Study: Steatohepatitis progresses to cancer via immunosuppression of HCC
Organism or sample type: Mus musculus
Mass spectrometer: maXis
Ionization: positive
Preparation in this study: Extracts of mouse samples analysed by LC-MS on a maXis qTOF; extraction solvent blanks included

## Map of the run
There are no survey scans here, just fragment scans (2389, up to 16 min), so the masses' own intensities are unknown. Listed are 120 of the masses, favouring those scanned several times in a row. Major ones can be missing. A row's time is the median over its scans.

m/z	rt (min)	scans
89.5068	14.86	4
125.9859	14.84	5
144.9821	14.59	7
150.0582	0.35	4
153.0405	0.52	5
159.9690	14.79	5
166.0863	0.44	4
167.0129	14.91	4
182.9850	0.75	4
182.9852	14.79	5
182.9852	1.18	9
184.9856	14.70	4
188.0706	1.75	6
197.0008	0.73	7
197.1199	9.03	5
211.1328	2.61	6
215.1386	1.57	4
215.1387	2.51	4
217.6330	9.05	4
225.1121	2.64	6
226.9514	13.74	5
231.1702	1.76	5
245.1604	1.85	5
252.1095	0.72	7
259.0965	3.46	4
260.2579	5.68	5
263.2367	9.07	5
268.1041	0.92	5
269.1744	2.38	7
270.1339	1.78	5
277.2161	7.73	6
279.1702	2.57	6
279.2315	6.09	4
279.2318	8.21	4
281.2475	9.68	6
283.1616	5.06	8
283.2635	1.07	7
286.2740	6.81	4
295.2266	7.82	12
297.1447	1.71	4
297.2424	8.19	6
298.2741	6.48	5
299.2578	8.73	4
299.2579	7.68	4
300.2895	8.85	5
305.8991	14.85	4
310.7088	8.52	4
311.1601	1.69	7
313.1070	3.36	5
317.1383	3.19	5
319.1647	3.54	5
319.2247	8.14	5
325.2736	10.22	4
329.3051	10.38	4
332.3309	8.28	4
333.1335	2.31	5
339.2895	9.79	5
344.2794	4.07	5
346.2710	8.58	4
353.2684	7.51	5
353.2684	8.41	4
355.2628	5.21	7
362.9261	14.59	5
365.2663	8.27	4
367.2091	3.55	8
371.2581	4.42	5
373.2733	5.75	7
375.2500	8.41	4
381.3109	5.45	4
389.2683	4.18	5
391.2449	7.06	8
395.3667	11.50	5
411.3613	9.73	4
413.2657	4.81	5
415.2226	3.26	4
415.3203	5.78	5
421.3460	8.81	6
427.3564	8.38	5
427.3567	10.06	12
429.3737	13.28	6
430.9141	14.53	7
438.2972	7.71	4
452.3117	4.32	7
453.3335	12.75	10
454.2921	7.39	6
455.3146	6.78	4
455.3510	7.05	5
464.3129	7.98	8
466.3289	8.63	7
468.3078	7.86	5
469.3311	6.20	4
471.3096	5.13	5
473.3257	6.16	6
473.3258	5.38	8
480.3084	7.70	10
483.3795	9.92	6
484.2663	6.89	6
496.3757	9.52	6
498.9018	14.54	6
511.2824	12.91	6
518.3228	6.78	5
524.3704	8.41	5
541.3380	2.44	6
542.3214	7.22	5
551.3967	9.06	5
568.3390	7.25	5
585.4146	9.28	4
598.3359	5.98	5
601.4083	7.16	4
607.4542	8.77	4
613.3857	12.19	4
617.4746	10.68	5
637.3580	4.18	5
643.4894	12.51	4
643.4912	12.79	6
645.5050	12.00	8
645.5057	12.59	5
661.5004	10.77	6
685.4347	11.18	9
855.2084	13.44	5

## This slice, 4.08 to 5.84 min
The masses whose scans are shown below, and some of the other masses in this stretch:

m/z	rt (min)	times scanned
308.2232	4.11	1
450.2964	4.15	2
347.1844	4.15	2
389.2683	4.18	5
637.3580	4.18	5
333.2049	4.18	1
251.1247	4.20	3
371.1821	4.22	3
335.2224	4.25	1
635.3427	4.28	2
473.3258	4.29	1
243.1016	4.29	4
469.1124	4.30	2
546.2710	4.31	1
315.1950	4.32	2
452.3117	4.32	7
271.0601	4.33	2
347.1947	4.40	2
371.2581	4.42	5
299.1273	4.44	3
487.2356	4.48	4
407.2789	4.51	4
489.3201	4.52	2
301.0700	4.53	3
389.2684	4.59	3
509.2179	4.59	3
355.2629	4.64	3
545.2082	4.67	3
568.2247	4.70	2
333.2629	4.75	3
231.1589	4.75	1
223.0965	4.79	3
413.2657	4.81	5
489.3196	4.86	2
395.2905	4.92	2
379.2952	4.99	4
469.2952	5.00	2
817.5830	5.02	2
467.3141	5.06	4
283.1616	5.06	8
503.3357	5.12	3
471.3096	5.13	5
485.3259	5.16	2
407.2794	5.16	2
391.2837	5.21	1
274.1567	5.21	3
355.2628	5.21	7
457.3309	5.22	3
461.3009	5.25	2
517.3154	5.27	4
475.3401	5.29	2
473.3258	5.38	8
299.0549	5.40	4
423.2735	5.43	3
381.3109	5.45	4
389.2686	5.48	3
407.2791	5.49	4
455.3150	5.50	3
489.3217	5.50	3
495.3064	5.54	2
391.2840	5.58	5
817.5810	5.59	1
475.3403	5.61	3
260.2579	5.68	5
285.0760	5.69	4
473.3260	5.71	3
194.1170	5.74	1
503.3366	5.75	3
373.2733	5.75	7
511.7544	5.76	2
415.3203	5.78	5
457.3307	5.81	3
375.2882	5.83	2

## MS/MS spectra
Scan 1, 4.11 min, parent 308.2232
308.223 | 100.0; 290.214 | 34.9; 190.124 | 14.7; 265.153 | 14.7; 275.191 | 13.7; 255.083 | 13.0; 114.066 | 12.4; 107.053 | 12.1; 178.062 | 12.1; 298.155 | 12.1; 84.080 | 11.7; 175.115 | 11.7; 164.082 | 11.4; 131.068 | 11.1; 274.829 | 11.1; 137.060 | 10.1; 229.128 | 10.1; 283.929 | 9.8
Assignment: Tentative composition C18H30NO3+.

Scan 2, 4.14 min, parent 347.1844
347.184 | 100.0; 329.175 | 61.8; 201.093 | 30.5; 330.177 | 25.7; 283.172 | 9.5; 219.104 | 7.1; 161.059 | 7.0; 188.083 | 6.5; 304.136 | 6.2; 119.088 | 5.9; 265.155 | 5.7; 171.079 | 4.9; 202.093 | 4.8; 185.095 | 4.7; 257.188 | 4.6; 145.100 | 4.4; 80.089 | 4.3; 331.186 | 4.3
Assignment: Tentative composition C20H27O5+.

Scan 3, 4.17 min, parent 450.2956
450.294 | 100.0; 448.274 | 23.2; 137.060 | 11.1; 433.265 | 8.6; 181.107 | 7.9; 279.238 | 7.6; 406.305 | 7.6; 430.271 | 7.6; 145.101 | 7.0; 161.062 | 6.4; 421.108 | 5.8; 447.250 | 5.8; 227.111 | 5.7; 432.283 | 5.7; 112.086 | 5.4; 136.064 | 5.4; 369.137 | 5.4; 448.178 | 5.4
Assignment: Tentative composition C24H40N3O5+. This scan alone may not settle the call.

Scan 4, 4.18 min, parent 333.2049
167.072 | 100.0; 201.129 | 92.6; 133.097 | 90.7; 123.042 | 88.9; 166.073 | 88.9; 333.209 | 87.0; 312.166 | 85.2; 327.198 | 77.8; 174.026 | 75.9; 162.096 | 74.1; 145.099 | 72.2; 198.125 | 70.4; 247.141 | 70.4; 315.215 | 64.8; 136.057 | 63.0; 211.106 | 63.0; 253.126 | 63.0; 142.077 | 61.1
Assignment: The ion is C20H29O4+. This scan alone may not settle the call. Some main peaks are unassigned, so the spectrum may be mixed.

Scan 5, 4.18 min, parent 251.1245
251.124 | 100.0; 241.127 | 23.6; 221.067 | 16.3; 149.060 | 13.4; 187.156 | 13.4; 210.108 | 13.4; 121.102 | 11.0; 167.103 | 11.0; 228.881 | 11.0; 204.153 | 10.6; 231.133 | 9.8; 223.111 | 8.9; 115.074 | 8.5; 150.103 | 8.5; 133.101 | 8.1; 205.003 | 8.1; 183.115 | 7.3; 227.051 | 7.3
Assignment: Tentative composition C12H20NaO4+. This scan alone may not settle the call.

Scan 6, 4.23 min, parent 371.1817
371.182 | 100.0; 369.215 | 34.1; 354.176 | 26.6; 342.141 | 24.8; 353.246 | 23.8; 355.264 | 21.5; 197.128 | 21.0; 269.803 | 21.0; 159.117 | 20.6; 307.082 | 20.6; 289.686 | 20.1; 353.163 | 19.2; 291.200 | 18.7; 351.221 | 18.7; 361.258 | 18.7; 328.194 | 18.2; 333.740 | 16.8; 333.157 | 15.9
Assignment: Tentative composition C20H28NaO5+. This scan alone may not settle the call. Some main peaks are unassigned, so the spectrum may be mixed.

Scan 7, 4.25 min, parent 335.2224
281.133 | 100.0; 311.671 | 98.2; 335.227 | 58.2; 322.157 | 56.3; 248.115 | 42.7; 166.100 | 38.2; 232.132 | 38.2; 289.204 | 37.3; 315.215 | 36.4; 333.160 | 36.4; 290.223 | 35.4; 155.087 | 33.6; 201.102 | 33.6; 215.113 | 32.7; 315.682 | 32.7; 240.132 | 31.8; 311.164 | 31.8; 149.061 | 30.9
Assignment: The ion is C20H31O4+. This scan alone may not settle the call. Some main peaks are unassigned, so the spectrum may be mixed.

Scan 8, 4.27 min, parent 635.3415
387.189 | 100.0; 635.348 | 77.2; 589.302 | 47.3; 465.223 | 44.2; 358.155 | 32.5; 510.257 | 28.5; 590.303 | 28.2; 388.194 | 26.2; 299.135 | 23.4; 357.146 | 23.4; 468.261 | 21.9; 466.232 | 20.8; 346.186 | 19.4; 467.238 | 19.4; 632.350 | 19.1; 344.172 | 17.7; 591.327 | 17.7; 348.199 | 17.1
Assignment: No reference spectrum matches. No formula scored well. Neutral losses: C2H6O to 589.302.

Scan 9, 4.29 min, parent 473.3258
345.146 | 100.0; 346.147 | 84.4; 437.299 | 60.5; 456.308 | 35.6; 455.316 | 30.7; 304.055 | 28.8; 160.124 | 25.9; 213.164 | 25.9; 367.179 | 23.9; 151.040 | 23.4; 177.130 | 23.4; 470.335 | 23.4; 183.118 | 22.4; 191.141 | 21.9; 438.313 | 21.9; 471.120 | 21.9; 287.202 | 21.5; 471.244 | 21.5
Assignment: Tentative composition C29H45O5+. This scan alone may not settle the call. Some main peaks are unassigned, so the spectrum may be mixed.

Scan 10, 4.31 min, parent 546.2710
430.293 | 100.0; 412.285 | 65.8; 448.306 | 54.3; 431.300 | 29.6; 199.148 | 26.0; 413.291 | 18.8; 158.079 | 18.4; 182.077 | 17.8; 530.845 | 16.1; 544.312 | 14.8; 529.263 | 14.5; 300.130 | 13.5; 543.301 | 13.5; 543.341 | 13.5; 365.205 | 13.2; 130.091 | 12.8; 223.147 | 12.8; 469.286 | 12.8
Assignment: Ion C26H44NO9S+, likely [M+H]+ of C26H43NO9S; structure open. This scan alone may not settle the call.
Chance of each structure for C26H43NO9S [M+H]+:
- CC(CCC(=O)NCC(=O)O)C1CCC2C3C(OS(=O)(=O)O)CC4CC(O)CCC4(C)C3CC(O)C12C, p=0.11
- CC(CCC(=O)NCC(=O)O)C1CCC2C3C(O)CC4CC(OS(=O)(=O)O)CCC4(C)C3CC(O)C12C, p=0.07
- Cholane glycine derivative, CC(CCC(=O)NCC(=O)O)C1CCC2C3C(O)CC4CC(O)CCC4(C)C3CC(OS(=O)(=O)O)C12C, p=0.03
- other, p=0.79

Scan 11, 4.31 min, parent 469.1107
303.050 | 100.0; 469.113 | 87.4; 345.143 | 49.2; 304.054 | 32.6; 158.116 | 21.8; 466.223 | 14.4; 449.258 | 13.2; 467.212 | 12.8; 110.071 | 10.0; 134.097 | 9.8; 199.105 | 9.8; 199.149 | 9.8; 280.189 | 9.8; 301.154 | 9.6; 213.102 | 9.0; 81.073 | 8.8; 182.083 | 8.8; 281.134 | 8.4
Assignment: Tentative composition C22H22NaO10+.

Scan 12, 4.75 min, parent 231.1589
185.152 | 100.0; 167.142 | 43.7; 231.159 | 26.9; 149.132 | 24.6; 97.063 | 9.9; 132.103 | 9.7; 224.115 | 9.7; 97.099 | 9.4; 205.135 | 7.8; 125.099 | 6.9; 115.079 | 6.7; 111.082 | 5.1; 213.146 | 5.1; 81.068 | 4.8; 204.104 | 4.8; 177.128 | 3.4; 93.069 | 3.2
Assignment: Ion C12H23O4+, likely [M+H]+ of C12H22O4; structure open.

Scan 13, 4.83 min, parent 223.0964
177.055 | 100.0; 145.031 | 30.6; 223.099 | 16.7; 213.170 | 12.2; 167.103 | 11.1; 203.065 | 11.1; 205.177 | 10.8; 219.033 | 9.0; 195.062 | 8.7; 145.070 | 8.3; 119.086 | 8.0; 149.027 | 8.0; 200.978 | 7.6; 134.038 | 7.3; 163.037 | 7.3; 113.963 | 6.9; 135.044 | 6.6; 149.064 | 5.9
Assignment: Tentatively ethyl (E)-3-(4-hydroxy-3-methoxyphenyl)prop-2-enoate, CCOC(=O)C=Cc1ccc(O)c(OC)c1 or a related isomer (C12H14O4, [M+H]+). Class: Cinnamic acids and derivatives.
Chance of each structure for C12H14O4 [M+H]+:
- ethyl (E)-3-(4-hydroxy-3-methoxyphenyl)prop-2-enoate, CCOC(=O)C=Cc1ccc(O)c(OC)c1, p=0.26
- ethyl (Z)-3-(3-hydroxy-5-methoxyphenyl)prop-2-enoate, CCOC(=O)C=Cc1cc(O)cc(OC)c1, p=0.08
- ethyl (E)-3-(2-hydroxy-6-methoxyphenyl)prop-2-enoate, CCOC(=O)C=Cc1c(O)cccc1OC, p=0.05
- other, p=0.61

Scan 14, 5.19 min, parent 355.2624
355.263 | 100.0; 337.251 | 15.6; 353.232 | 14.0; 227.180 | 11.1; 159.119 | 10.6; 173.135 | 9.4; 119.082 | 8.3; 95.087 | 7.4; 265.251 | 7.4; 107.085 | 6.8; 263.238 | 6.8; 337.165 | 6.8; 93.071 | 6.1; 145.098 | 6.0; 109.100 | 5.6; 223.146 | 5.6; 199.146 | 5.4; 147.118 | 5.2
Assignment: The ion is C24H35O2+. May be an in-source fragment.

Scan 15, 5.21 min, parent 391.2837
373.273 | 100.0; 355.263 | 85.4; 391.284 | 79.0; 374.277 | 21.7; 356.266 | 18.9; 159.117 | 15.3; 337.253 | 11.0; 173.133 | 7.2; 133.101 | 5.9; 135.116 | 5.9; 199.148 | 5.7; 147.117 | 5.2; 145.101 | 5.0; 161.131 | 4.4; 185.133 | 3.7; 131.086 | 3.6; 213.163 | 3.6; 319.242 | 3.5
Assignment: The ion is C24H39O4+.

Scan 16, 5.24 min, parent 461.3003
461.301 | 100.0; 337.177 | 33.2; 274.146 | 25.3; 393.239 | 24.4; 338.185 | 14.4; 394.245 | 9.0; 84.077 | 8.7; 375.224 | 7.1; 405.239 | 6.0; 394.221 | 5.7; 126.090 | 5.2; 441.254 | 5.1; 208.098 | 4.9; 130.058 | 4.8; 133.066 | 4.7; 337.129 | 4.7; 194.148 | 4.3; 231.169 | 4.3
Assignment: Tentative composition C29H42NaO3+. Another ion of the same compound would help confirm this.

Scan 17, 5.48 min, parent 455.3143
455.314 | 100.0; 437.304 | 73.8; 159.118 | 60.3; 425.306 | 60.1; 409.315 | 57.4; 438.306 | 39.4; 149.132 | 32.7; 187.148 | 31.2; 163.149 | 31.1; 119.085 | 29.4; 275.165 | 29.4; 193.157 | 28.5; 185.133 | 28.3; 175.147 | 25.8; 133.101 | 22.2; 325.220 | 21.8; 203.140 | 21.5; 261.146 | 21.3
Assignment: Assigned product ions: 437.304 C29H41O3+, 425.306 C28H41O3+, 159.118 C12H15+, 149.132 C11H17+. The ion is C29H43O4+.

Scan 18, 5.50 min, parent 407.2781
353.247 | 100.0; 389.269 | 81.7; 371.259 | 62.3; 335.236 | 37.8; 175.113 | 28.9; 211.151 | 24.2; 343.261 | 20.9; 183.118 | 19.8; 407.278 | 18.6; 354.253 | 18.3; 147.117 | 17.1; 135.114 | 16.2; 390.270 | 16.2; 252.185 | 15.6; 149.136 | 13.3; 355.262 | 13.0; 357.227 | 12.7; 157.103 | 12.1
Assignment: Fragments: 389.269 C24H37O4+, 371.259 C24H35O3+, 353.247 C24H33O2+, 335.236 C24H31O+. The ion is C24H39O5+.

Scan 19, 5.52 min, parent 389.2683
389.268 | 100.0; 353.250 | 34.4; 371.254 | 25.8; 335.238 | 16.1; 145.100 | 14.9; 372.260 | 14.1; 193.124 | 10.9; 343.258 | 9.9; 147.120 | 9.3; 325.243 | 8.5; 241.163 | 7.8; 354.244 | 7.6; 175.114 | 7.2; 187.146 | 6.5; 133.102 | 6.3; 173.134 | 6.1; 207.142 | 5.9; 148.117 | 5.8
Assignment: Fragments: 371.254 C24H35O3+, 353.250 C24H33O2+, 335.238 C24H31O+, 145.100 C11H13+. The ion is C24H37O4+. Class: Steroids and steroid derivatives.
Chance of each structure:
- 3,12-Diketocholanic acid, CC(CCC(=O)O)C1CCC2C3CCC4CC(=O)CCC4(C)C3CC(=O)C12C as [M+H]+, p=0.10
- CC(CCC(=O)O)C1CCC2C3C(O)C(O)C4CC(O)CCC4(C)C3CC(O)C12C as [M+H-2H2O]+, p=0.05
- 3beta,7alpha,12alpha-Trihydroxychol-5-en-24-oic Acid, CC(CCC(=O)O)C1CCC2C3C(O)C=C4CC(O)CCC4(C)C3CC(O)C12C as [M+H-H2O]+, p=0.04
- other, p=0.81

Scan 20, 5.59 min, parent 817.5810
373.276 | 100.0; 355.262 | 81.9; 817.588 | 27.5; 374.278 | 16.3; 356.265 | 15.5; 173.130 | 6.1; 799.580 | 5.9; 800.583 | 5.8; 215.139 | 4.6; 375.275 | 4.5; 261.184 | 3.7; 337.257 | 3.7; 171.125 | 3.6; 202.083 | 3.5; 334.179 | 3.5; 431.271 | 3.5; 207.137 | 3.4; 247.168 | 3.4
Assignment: The ion is C48H81O10+. Class: Steroids and steroid derivatives.

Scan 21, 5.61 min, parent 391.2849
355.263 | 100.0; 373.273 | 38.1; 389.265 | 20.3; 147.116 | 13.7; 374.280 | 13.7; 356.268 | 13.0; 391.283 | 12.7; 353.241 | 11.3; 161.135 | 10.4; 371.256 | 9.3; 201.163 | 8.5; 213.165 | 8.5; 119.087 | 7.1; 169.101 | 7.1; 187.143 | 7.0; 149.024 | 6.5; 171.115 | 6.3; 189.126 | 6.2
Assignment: The ion is C24H39O4+.

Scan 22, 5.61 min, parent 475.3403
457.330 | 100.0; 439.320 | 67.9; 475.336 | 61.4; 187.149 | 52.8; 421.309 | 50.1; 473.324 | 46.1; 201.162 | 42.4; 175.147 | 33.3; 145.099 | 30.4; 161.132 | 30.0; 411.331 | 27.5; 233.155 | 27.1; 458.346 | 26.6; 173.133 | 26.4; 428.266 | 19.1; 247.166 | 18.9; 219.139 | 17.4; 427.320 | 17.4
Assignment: Peaks explained: 457.330 C29H45O4+, 439.320 C29H43O3+, 421.309 C29H41O2+, 201.162 C15H21+, 187.149 C14H19+, 175.147 C13H19+. Ion C29H47O5+, likely [M+H]+ of C29H46O5; structure open.

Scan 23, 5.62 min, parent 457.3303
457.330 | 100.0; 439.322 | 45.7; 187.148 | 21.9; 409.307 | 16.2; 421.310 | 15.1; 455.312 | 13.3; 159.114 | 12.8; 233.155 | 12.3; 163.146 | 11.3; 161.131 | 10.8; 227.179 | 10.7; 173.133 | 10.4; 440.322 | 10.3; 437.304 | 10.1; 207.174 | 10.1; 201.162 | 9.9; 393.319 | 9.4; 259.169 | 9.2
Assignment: The ion is C29H45O4+.

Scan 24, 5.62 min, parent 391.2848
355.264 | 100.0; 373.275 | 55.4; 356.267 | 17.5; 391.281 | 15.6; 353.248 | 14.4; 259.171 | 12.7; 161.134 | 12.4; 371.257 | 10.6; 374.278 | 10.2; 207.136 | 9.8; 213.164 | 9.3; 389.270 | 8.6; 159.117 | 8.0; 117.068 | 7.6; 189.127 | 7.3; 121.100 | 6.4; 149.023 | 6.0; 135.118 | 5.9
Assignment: The ion is C24H39O4+.

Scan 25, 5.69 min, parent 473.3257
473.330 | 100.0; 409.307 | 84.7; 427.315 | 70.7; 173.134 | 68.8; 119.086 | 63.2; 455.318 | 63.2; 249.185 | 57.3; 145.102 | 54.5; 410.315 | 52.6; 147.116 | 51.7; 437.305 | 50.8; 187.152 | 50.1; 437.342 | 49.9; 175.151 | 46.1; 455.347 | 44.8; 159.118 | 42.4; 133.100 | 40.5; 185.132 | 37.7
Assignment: The ion is C29H45O5+.

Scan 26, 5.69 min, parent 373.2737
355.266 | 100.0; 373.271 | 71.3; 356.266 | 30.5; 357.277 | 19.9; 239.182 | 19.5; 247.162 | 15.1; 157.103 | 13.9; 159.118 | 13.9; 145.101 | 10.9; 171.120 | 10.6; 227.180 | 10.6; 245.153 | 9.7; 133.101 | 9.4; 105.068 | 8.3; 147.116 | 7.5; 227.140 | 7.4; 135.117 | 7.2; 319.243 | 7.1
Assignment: Assigned product ions: 355.266 C24H35O2+, 239.182 C18H23+, 159.118 C12H15+, 157.103 C12H13+. cholic acid, CC(CCC(=O)O)C1CCC2C3C(O)CC4CC(O)CCC4(C)C3CC(O)C12C or a close isomer (C24H40O5, [M+H-2H2O]+).
Chance of each structure for C24H40O5 [M+H-2H2O]+:
- cholic acid, CC(CCC(=O)O)C1CCC2C3C(O)CC4CC(O)CCC4(C)C3CC(O)C12C, p=0.44
- 3alpha,12alpha,15alpha-Trihydroxy-5beta-cholan-24-oic Acid, CC(CCC(=O)O)C1CC(O)C2C3CCC4CC(O)CCC4(C)C3CC(O)C12C, p=0.03
- CC(CCC(=O)O)C1CC2C3C(O)CC4CC(O)CCC4(C)C3CC(O)C2(C)C1, p=0.03
- 1,3,12-Trihydroxycholan-24-oic acid, CC(CCC(=O)O)C1CCC2C3CCC4CC(O)CC(O)C4(C)C3CC(O)C12C, p=0.03
- CC(CCC(=O)O)C1CCC2C3CCC4(O)CC(O)CCC4(C)C3CC(O)C12C, p=0.03
- other, p=0.44

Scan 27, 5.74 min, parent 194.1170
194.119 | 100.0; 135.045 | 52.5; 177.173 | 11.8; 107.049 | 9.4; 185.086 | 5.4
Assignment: The ion is C11H16NO2+.

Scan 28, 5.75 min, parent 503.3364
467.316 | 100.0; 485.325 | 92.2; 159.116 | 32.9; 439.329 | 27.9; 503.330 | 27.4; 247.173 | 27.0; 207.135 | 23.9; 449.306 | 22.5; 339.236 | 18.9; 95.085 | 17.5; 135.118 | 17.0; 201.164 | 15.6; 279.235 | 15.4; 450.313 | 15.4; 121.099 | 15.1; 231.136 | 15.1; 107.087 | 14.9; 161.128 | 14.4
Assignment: The ion is C30H47O6+.

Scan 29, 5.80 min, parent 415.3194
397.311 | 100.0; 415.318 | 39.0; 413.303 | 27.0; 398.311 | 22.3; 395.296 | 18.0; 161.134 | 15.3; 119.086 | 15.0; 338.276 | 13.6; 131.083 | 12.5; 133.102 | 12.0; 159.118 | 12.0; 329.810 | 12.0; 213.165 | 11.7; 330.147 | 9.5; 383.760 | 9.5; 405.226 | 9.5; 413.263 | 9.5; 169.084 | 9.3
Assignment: Fragment formulas: 397.311 C27H41O2+, 161.134 C12H17+. The ion is C27H43O3+.

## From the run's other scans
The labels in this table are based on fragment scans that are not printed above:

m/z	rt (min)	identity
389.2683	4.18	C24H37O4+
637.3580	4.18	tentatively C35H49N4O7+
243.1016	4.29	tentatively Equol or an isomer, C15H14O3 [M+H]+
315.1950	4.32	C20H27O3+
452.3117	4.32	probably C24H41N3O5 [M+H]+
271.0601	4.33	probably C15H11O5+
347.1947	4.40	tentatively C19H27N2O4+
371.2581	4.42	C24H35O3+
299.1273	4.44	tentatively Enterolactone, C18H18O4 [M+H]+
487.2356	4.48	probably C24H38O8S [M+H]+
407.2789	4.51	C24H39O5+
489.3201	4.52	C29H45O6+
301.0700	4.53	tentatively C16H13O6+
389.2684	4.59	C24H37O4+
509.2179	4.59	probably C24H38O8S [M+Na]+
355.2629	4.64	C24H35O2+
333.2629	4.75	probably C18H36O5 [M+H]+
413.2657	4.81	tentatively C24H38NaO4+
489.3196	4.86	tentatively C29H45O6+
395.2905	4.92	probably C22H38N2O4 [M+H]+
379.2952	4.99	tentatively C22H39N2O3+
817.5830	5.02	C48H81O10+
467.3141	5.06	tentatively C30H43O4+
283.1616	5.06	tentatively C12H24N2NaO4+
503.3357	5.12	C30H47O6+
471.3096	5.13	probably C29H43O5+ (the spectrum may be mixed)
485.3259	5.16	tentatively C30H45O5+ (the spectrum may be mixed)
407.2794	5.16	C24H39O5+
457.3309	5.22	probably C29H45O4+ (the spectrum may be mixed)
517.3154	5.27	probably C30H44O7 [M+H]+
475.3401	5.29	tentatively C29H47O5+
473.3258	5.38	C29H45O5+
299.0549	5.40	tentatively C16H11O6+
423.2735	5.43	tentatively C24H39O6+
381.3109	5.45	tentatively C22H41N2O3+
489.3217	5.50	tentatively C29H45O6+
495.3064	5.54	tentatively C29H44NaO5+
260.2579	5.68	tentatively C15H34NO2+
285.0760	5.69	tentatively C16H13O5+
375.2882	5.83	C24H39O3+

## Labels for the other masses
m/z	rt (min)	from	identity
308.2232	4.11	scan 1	tentatively C18H30NO3+
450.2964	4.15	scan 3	tentatively C24H40N3O5+
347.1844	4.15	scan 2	tentatively C20H27O5+
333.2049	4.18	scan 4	probably C20H29O4+ (the spectrum may be mixed)
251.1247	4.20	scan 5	tentatively C12H20NaO4+
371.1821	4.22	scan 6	tentatively C20H28NaO5+ (the spectrum may be mixed)
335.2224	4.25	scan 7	probably C20H31O4+ (the spectrum may be mixed)
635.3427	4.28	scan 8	unassigned
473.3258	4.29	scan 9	tentatively C29H45O5+ (the spectrum may be mixed)
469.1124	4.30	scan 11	tentatively C22H22NaO10+
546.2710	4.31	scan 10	probably C26H43NO9S [M+H]+
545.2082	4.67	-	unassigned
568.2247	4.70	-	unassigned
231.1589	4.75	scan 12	probably C12H22O4 [M+H]+
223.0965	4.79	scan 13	tentatively ethyl (E)-3-(4-hydroxy-3-methoxyphenyl)prop-2-enoate or an isomer, C12H14O4 [M+H]+
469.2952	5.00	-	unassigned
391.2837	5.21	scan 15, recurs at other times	C24H39O4+ (perhaps background, or a peak's tail)
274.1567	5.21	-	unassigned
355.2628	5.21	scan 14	C24H35O2+
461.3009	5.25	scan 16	tentatively C29H42NaO3+
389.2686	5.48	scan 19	C24H37O4+
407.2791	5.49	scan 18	C24H39O5+
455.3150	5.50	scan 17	C29H43O4+
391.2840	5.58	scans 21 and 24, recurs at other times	C24H39O4+ (perhaps background, or a peak's tail)
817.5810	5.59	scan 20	C48H81O10+
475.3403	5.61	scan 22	probably C29H46O5 [M+H]+
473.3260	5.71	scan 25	C29H45O5+
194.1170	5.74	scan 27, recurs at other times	C11H16NO2+ (perhaps background, or a peak's tail)
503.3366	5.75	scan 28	C30H47O6+
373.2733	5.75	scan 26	cholic acid or an isomer, C24H40O5 [M+H-2H2O]+
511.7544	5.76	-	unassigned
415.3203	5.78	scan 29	C27H43O3+
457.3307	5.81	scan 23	C29H45O4+